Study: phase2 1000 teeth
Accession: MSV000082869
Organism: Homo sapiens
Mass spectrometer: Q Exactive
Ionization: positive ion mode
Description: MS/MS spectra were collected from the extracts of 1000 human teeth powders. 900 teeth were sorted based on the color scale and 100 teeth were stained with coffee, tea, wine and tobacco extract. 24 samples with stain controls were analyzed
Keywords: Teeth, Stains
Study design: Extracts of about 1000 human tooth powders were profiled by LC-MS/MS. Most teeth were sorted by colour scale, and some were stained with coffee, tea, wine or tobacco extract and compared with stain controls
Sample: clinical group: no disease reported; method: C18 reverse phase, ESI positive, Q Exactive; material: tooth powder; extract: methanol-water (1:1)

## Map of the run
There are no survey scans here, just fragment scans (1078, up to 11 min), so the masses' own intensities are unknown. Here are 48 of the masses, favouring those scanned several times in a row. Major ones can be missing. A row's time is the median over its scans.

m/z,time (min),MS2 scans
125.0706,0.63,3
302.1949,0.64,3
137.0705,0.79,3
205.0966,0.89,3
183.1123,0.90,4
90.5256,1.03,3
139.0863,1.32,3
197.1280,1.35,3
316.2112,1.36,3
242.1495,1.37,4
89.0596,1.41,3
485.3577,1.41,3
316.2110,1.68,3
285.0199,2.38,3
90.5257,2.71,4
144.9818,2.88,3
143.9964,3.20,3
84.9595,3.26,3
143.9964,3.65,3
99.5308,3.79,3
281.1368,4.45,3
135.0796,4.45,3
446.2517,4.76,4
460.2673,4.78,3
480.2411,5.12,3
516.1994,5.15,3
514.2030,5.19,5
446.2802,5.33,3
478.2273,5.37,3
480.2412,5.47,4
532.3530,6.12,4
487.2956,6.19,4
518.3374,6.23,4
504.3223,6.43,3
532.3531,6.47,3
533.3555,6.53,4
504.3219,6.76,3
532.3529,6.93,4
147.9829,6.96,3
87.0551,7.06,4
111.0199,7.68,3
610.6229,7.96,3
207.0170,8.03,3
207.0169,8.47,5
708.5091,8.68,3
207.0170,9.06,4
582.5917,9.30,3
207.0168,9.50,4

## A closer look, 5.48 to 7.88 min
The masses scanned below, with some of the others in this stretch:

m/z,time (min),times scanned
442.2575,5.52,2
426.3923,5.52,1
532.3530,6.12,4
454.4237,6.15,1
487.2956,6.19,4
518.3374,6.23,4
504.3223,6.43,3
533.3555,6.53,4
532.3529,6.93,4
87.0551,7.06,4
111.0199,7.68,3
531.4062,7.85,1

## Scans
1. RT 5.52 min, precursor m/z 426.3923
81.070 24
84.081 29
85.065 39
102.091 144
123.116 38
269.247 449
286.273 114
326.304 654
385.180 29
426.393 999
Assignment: Tentative composition C26H52NO3+. Confidence 0.89.
Assigned peaks:
  84.081 C5H10N+
  85.065 C5H9O+
  102.091 C5H12NO+
  123.116 C9H15+
  269.247 C17H33O2+
  286.273 C17H36NO2+
  326.304 C20H40NO2+
  426.393 C26H52NO3+ precursor

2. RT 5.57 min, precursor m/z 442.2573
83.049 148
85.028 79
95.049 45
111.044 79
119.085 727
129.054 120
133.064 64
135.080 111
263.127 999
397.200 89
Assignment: Tentative composition C26H36NO5+. Another ion of the same compound would help confirm this. Confidence 0.75.
Assigned peaks:
  83.049 C5H7O+
  85.028 C4H5O2+
  95.049 C6H7O+
  111.044 C6H7O2+
  119.085 C9H11+
  129.054 C6H9O3+
  133.064 C9H9O+
  135.080 C9H11O+
  263.127 C15H19O4+
  397.200 C24H29O5+

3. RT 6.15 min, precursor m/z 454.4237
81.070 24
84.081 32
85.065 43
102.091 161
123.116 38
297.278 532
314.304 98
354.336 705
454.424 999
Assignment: Ion C28H56NO3+, likely [M+H]+ of C28H55NO3; structure open. Confidence 0.88.
Assigned peaks:
  84.081 C5H10N+
  85.065 C5H9O+
  102.091 C5H12NO+
  123.116 C9H15+
  297.278 C19H37O2+
  314.304 C19H40NO2+
  354.336 C22H44NO2+
  454.424 C28H56NO3+ precursor
Chance of each structure for C28H55NO3 [M+H]+:
  CCCCCCCCCCCCCCCCC(=O)OCCN1C(C)(C)CC(O)CC1(C)C (in silico) 0.15
  other 0.85

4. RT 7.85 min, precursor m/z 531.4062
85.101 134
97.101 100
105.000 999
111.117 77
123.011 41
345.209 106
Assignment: Ion C30H59O5S+, likely [M+H]+ of C30H58O5S; structure open. Confidence 0.97. Class: Carboxylic acids and derivatives.
Assigned peaks:
  85.101 C6H13+
  97.101 C7H13+
  105.000 C3H5O2S+
  111.117 C8H15+
  123.011 C3H7O3S+
  345.209 C18H33O4S+
Chance of each structure for C30H58O5S [M+H]+:
  Didodecyl 3,3'-sulphinylbispropionate, CCCCCCCCCCCCOC(=O)CC[S+]([O-])CCC(=O)OCCCCCCCCCCCC 0.44
  CCCCCCCCCCCCOC(=O)CCSCCC(=O)OCCCCCCC(O)CCCCC 0.04
  CCCCCCCCCCCCOC(=O)CCSCC(O)C(=O)OCCCCCCCCCCCC 0.03
  CCCCCCCCCCCCOC(=O)CCSCCC(=O)OCCCCCCCCCCCCO (in silico) 0.03
  other 0.46

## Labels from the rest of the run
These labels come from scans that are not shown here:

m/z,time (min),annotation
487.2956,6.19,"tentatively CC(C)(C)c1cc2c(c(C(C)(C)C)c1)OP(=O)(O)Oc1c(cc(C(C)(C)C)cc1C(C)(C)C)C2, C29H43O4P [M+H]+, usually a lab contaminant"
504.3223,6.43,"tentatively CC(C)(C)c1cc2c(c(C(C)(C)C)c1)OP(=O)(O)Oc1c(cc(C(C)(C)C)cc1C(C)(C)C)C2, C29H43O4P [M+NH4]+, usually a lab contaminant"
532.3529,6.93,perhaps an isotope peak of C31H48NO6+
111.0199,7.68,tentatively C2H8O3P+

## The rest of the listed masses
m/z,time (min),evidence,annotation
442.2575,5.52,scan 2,tentatively C26H36NO5+
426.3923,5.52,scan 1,tentatively C26H52NO3+
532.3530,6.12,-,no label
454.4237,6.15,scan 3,probably C28H55NO3 [M+H]+
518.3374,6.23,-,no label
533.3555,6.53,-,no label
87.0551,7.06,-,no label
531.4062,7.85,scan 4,probably C30H58O5S [M+H]+